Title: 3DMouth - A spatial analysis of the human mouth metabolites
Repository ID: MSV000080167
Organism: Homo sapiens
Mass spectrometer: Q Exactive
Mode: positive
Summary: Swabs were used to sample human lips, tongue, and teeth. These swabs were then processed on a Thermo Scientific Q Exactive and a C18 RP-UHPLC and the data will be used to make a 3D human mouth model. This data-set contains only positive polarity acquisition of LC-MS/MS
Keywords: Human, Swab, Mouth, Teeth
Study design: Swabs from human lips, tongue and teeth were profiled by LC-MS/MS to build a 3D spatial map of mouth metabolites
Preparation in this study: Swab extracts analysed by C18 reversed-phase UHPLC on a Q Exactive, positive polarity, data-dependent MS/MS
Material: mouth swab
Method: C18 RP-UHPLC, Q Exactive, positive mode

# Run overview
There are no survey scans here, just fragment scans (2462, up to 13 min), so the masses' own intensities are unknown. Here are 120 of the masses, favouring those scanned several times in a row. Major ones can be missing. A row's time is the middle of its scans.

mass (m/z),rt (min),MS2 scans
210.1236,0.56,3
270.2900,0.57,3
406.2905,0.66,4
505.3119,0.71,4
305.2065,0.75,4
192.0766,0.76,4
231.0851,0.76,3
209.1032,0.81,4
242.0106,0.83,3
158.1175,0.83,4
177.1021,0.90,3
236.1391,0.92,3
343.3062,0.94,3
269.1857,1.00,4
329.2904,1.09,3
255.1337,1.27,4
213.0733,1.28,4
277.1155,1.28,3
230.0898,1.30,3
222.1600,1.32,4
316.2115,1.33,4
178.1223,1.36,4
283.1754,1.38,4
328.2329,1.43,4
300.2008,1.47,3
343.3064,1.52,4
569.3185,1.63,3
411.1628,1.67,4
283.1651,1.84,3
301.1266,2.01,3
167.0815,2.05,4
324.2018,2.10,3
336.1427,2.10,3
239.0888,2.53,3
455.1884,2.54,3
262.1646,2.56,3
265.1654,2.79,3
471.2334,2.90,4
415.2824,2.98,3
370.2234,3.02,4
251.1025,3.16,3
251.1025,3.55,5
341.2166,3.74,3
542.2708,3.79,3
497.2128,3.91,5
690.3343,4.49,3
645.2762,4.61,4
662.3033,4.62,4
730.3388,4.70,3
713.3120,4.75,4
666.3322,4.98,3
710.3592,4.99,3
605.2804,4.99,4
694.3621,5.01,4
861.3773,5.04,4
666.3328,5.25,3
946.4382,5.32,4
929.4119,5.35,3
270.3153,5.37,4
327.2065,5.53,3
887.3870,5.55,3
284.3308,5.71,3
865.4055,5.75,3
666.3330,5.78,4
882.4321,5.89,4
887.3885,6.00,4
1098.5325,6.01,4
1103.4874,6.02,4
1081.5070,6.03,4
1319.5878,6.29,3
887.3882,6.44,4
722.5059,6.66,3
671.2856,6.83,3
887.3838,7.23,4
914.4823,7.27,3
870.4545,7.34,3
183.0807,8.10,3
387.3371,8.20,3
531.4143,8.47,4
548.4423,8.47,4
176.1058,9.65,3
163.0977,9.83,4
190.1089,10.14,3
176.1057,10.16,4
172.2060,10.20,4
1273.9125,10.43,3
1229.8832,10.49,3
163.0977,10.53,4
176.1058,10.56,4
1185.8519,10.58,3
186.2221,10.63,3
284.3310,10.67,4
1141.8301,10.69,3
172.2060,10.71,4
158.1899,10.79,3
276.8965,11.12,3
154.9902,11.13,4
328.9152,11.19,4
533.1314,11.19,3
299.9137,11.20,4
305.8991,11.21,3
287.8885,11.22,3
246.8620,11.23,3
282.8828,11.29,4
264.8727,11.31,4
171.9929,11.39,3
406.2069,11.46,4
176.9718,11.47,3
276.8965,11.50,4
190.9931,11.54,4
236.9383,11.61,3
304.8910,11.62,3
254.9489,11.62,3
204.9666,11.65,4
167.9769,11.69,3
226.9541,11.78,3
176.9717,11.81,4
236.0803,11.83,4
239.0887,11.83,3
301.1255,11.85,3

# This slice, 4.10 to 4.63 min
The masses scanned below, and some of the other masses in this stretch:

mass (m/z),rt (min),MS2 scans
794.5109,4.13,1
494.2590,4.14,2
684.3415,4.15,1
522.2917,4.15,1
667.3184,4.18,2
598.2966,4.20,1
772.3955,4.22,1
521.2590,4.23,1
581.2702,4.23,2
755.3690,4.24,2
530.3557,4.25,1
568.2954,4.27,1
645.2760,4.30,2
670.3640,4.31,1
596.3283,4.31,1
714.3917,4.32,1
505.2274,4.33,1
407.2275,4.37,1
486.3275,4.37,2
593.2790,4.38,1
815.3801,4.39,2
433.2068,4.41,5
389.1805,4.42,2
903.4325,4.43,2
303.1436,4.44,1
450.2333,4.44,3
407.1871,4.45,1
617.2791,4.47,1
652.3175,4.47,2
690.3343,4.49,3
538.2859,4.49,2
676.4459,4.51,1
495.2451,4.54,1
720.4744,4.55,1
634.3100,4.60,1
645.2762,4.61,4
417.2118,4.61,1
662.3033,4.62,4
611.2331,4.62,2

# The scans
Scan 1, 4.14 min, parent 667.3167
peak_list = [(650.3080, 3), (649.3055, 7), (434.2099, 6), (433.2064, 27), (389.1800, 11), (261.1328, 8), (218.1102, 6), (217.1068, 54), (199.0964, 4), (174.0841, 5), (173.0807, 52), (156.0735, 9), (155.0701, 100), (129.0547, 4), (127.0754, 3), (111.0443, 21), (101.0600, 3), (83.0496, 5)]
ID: C30H51O16+; most likely C30H50O16 as [M+H]+. No structure assigned. (p = 0.97).
Annotated peaks: 83.0496 = C5H7O+; 111.0443 = C6H7O2+; 129.0547 = C6H9O3+; 199.0964 = C10H15O4+; 217.1068 = C10H17O5+; 261.1328 = C12H21O6+; 389.1800 = C18H29O9+; 433.2064 = C20H33O10+; 649.3055 = C30H49O15+ loss of H2O

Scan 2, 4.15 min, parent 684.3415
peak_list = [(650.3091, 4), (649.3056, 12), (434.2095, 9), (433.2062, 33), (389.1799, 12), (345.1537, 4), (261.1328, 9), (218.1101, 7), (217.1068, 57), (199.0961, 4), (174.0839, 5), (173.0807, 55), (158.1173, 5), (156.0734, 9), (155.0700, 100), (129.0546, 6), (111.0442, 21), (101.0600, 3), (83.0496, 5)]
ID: Appears at about the same time as scan 1, and the two masses fit one molecule, C30H50O16, as [M+H]+ there and [M+NH4]+ here. The ion is then C30H54NO16+.
Annotated peaks: 83.0496 = C5H7O+; 111.0442 = C6H7O2+; 129.0546 = C6H9O3+; 158.1173 = C8H16NO2+; 217.1068 = C10H17O5+; 261.1328 = C12H21O6+; 389.1799 = C18H29O9+; 433.2062 = C20H33O10+; 649.3056 = C30H49O15+ loss of H2O + NH3

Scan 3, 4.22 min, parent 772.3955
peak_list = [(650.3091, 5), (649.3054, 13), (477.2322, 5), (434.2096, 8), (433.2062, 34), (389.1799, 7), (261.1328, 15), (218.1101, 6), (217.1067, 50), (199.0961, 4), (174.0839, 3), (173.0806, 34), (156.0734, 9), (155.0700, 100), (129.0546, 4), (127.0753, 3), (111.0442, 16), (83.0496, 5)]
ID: C34H62NO18+; most likely C34H58O18 as [M+NH4]+. No structure assigned. (p = 0.92).
Annotated peaks: 83.0496 = C5H7O+; 111.0442 = C6H7O2+; 129.0546 = C6H9O3+; 199.0961 = C10H15O4+; 217.1067 = C10H17O5+; 261.1328 = C12H21O6+; 389.1799 = C18H29O9+; 433.2062 = C20H33O10+; 477.2322 = C22H37O11+

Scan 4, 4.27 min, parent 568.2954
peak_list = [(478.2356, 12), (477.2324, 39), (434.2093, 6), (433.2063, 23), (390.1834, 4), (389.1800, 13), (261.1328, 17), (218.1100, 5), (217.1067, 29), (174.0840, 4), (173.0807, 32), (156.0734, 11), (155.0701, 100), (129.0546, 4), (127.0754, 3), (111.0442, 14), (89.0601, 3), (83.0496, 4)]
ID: C25H46NO13+; most likely C25H42O13 as [M+NH4]+. No structure assigned. (p = 0.96).
Annotated peaks: 83.0496 = C5H7O+; 111.0442 = C6H7O2+; 129.0546 = C6H9O3+; 217.1067 = C10H17O5+; 261.1328 = C12H21O6+; 389.1800 = C18H29O9+ loss of C7H17NO4; 433.2063 = C20H33O10+ loss of C5H13NO3; 477.2324 = C22H37O11+ loss of C3H9NO2

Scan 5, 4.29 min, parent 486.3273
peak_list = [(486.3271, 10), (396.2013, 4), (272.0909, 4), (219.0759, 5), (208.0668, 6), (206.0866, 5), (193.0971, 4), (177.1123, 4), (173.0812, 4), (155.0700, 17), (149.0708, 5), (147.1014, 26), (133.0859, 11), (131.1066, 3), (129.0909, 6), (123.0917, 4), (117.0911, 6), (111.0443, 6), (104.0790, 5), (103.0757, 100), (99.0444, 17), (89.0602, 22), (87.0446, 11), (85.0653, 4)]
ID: C22H48NO10+; most likely C22H44O10 as [M+NH4]+. No structure assigned. (p = 0.96).
Annotated peaks: 87.0446 = C4H7O2+; 89.0602 = C4H9O2+; 99.0444 = C5H7O2+; 103.0757 = C5H11O2+; 111.0443 = C6H7O2+; 117.0911 = C6H13O2+; 129.0909 = C7H13O2+; 133.0859 = C6H13O3+; 147.1014 = C7H15O3+; 486.3271 = C22H48NO10+ (precursor)

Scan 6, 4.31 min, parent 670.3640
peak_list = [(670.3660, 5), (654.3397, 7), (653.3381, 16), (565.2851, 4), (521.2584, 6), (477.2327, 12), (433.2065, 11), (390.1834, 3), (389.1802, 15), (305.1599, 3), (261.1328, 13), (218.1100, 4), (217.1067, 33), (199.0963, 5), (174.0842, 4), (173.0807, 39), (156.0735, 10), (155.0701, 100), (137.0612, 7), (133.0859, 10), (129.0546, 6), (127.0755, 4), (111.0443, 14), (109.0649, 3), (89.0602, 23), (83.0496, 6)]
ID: C30H56NO15+; most likely C30H52O15 as [M+NH4]+. No structure assigned. (p = 0.93). Class: Carboxylic acids and derivatives.
Annotated peaks: 83.0496 = C5H7O+; 89.0602 = C4H9O2+; 111.0443 = C6H7O2+; 127.0755 = C7H11O2+; 129.0546 = C6H9O3+; 133.0859 = C6H13O3+; 137.0612 = C8H9O2+; 199.0963 = C10H15O4+; 217.1067 = C10H17O5+; 261.1328 = C12H21O6+; 389.1802 = C18H29O9+; 433.2065 = C20H33O10+; 477.2327 = C22H37O11+ loss of C8H19NO4; 521.2584 = C24H41O12+ loss of C6H15NO3; 653.3381 = C30H53O15+ loss of NH3; 670.3660 = C30H56NO15+ (precursor)

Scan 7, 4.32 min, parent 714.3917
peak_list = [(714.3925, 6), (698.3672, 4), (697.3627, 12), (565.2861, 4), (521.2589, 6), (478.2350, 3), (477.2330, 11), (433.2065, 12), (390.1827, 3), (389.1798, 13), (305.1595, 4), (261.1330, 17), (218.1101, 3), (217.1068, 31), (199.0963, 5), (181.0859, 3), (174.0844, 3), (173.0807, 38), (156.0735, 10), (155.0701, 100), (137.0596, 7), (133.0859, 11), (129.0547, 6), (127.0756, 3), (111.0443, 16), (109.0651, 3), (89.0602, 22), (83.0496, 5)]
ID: C32H60NO16+; most likely C32H56O16 as [M+NH4]+. No structure assigned. (p = 0.90).
Annotated peaks: 83.0496 = C5H7O+; 89.0602 = C4H9O2+; 111.0443 = C6H7O2+; 129.0547 = C6H9O3+; 133.0859 = C6H13O3+; 137.0596 = C8H9O2+; 199.0963 = C10H15O4+; 217.1068 = C10H17O5+; 261.1330 = C12H21O6+; 305.1595 = C14H25O7+; 389.1798 = C18H29O9+; 433.2065 = C20H33O10+; 477.2330 = C22H37O11+; 521.2589 = C24H41O12+ loss of C8H19NO4; 697.3627 = C32H57O16+ loss of NH3; 714.3925 = C32H60NO16+ (precursor)

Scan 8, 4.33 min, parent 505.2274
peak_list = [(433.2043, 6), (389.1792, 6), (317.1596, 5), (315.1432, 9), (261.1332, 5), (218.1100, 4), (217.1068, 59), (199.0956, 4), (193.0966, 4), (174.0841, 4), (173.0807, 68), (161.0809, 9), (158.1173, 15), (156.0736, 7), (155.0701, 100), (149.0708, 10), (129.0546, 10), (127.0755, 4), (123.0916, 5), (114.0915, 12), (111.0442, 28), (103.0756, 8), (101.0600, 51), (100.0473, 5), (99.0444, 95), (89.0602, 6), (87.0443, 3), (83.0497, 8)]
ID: Ion formula C23H37O12+; adduct and structure open. (p = 0.96). Class: Carboxylic acids and derivatives.
Annotated peaks: 83.0497 = C5H7O+; 89.0602 = C4H9O2+; 99.0444 = C5H7O2+; 101.0600 = C5H9O2+; 103.0756 = C5H11O2+; 111.0442 = C6H7O2+; 129.0546 = C6H9O3+; 161.0809 = C7H13O4+; 217.1068 = C10H17O5+; 261.1332 = C12H21O6+; 315.1432 = C15H23O7+ loss of C8H14O5; 317.1596 = C15H25O7+ loss of C8H12O5; 389.1792 = C18H29O9+ loss of C5H8O3; 433.2043 = C20H33O10+ loss of C3H4O2

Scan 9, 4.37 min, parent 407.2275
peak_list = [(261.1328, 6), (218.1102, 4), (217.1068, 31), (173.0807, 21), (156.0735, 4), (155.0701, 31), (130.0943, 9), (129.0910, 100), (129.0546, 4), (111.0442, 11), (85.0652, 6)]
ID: C19H35O9+; most likely C19H34O9 as [M+H]+. No structure assigned. (p = 0.94). Class: Fatty Acyls.
Annotated peaks: 85.0652 = C5H9O+; 111.0442 = C6H7O2+; 129.0910 = C7H13O2+; 217.1068 = C10H17O5+ loss of C9H18O4; 261.1328 = C12H21O6+ loss of C7H14O3

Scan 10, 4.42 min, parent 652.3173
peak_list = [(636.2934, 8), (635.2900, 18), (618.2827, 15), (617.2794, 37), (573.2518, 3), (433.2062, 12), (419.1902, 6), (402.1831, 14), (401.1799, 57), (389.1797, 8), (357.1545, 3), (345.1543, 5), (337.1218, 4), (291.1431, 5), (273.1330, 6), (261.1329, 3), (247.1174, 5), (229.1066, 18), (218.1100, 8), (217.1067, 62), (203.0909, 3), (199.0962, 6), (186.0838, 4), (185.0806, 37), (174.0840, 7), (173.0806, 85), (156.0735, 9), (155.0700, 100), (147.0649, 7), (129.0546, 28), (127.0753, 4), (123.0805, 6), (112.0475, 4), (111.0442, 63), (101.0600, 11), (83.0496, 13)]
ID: C29H50NO15+; most likely C29H46O15 as [M+NH4]+. No structure assigned. (p = 0.94).
Annotated peaks: 83.0496 = C5H7O+; 101.0600 = C5H9O2+; 111.0442 = C6H7O2+; 123.0805 = C8H11O+; 129.0546 = C6H9O3+; 147.0649 = C6H11O4+; 185.0806 = C9H13O4+; 199.0962 = C10H15O4+; 217.1067 = C10H17O5+; 229.1066 = C11H17O5+; 247.1174 = C11H19O6+; 273.1330 = C13H21O6+; 291.1431 = C13H23O7+; 345.1543 = C16H25O8+; 389.1797 = C18H29O9+; 401.1799 = C19H29O9+; 419.1902 = C19H31O10+; 433.2062 = C20H33O10+; 617.2794 = C29H45O14+ loss of H2O + NH3; 635.2900 = C29H47O15+ loss of NH3

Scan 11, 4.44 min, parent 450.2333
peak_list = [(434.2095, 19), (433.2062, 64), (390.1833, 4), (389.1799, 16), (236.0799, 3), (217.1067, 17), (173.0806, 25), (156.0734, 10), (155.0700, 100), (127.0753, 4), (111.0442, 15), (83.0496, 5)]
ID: [M+NH4]+ of C20H32O10, probably 1,4,7,14,17,20-hexaoxacyclohexacosane-8,13,21,26-tetrone, O=C1CCCCC(=O)OCCOCCOC(=O)CCCCC(=O)OCCOCCO1. (p = 0.74).
Chance of each structure for C20H32O10 [M+NH4]+: 1,4,7,14,17,20-hexaoxacyclohexacosane-8,13,21,26-tetrone, O=C1CCCCC(=O)OCCOCCOC(=O)CCCCC(=O)OCCOCCO1 0.74; something else 0.26
Annotated peaks: 83.0496 = C5H7O+; 111.0442 = C6H7O2+; 217.1067 = C10H17O5+; 389.1799 = C18H29O9+ loss of C2H7NO; 433.2062 = C20H33O10+ loss of NH3

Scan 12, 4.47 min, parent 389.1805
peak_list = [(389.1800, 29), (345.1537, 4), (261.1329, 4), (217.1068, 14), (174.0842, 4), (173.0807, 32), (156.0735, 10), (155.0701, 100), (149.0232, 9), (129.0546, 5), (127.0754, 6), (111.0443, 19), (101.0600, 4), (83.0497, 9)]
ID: [M+H]+ of C18H28O9; a weak lead is 1,4,7,14,17-pentaoxacyclotricosane-8,13,18,23-tetrone, O=C1CCCCC(=O)OCCOC(=O)CCCCC(=O)OCCOCCO1 or something close to it. (p = 0.52).
Chance of each structure for C18H28O9 [M+H]+: 1,4,7,14,17-pentaoxacyclotricosane-8,13,18,23-tetrone, O=C1CCCCC(=O)OCCOC(=O)CCCCC(=O)OCCOCCO1 0.38; something else 0.62
Annotated peaks: 83.0497 = C5H7O+; 101.0600 = C5H9O2+; 111.0443 = C6H7O2+; 127.0754 = C7H11O2+; 129.0546 = C6H9O3+; 149.0232 = C8H5O3+; 217.1068 = C10H17O5+ loss of C8H12O4; 345.1537 = C16H25O8+ loss of C2H4O; 389.1800 = C18H29O9+ (precursor)

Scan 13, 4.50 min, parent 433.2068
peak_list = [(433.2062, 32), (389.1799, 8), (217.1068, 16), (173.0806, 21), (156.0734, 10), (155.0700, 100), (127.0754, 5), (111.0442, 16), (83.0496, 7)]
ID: Tentatively 1,4,7,14,17,20-hexaoxacyclohexacosane-8,13,21,26-tetrone, O=C1CCCCC(=O)OCCOCCOC(=O)CCCCC(=O)OCCOCCO1 (C20H32O10, [M+H]+). (p = 0.67).
Chance of each structure for C20H32O10 [M+H]+: 1,4,7,14,17,20-hexaoxacyclohexacosane-8,13,21,26-tetrone, O=C1CCCCC(=O)OCCOCCOC(=O)CCCCC(=O)OCCOCCO1 0.67; something else 0.33
Annotated peaks: 83.0496 = C5H7O+; 111.0442 = C6H7O2+; 127.0754 = C7H11O2+; 217.1068 = C10H17O5+; 389.1799 = C18H29O9+ loss of C2H4O; 433.2062 = C20H33O10+ (precursor)

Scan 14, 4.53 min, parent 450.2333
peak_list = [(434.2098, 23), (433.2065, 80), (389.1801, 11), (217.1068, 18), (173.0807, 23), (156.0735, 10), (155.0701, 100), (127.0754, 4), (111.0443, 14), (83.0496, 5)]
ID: [M+NH4]+ of C20H32O10, probably 1,4,7,14,17,20-hexaoxacyclohexacosane-8,13,21,26-tetrone, O=C1CCCCC(=O)OCCOCCOC(=O)CCCCC(=O)OCCOCCO1. (p = 0.74).
Chance of each structure for C20H32O10 [M+NH4]+: 1,4,7,14,17,20-hexaoxacyclohexacosane-8,13,21,26-tetrone, O=C1CCCCC(=O)OCCOCCOC(=O)CCCCC(=O)OCCOCCO1 0.74; something else 0.26
Annotated peaks: 83.0496 = C5H7O+; 111.0443 = C6H7O2+; 217.1068 = C10H17O5+; 389.1801 = C18H29O9+ loss of C2H7NO; 433.2065 = C20H33O10+ loss of NH3

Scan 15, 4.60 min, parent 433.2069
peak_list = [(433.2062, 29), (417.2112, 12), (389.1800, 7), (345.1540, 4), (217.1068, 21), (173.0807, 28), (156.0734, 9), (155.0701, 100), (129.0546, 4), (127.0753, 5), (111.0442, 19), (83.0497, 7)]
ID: Tentatively 1,4,7,14,17,20-hexaoxacyclohexacosane-8,13,21,26-tetrone, O=C1CCCCC(=O)OCCOCCOC(=O)CCCCC(=O)OCCOCCO1 (C20H32O10, [M+H]+). (p = 0.67).
Chance of each structure for C20H32O10 [M+H]+: 1,4,7,14,17,20-hexaoxacyclohexacosane-8,13,21,26-tetrone, O=C1CCCCC(=O)OCCOCCOC(=O)CCCCC(=O)OCCOCCO1 0.67; something else 0.33
Annotated peaks: 83.0497 = C5H7O+; 111.0442 = C6H7O2+; 127.0753 = C7H11O2+; 129.0546 = C6H9O3+; 217.1068 = C10H17O5+; 345.1540 = C16H25O8+ loss of C4H8O2; 389.1800 = C18H29O9+ loss of C2H4O; 433.2062 = C20H33O10+ (precursor)

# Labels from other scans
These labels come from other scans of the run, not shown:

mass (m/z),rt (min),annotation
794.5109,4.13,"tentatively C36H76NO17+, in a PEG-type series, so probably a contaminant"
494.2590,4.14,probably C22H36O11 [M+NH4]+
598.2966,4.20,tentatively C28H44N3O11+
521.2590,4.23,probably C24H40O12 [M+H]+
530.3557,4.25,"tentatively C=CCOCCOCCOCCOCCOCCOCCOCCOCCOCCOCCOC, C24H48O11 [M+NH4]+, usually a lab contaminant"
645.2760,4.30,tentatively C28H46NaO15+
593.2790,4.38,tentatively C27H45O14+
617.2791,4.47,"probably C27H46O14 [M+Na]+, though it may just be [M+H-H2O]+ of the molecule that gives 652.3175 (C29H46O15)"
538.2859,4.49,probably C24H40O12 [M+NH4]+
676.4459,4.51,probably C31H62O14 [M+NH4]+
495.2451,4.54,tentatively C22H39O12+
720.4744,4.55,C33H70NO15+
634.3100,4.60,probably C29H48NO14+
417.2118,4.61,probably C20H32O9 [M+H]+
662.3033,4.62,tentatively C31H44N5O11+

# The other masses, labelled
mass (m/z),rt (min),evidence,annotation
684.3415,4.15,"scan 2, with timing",probably [M+NH4]+ of the molecule that gives 667.3184 (C30H50O16)
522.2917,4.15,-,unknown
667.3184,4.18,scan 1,probably C30H50O16 [M+H]+
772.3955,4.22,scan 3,probably C34H58O18 [M+NH4]+
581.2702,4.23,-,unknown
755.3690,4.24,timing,probably [M+H]+ of the molecule that gives 772.3955 (C34H58O18)
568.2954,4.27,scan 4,probably C25H42O13 [M+NH4]+
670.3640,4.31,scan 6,probably C30H52O15 [M+NH4]+
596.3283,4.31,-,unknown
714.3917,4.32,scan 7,probably C32H56O16 [M+NH4]+
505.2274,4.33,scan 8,C23H37O12+
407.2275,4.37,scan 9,probably C19H34O9 [M+H]+
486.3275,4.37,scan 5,"probably C22H44O10 [M+NH4]+, in a PEG-type series, so probably a contaminant"
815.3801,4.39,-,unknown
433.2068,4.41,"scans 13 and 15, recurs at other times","tentatively 1,4,7,14,17,20-hexaoxacyclohexacosane-8,13,21,26-tetrone, C20H32O10 [M+H]+, usually a lab contaminant (perhaps background, or a peak's tail)"
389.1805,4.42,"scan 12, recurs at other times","tentatively 1,4,7,14,17-pentaoxacyclotricosane-8,13,18,23-tetrone or an isomer, C18H28O9 [M+H]+, usually a lab contaminant (perhaps background, or a peak's tail)"
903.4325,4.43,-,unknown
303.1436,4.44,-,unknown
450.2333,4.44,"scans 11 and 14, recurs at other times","likely 1,4,7,14,17,20-hexaoxacyclohexacosane-8,13,21,26-tetrone, C20H32O10 [M+NH4]+, usually a lab contaminant (perhaps background, or a peak's tail)"
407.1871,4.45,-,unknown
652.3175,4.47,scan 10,probably C29H46O15 [M+NH4]+
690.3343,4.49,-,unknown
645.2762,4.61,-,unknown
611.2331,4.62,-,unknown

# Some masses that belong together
- At 4.18 min, 2 masses probably come from one molecule, C30H50O16: 667.3184 [M+H]+ and 684.3415 [M+NH4]+.
- At 4.22 min, 2 masses probably come from one molecule, C34H58O18: 772.3955 [M+NH4]+ and 755.3690 [M+H]+.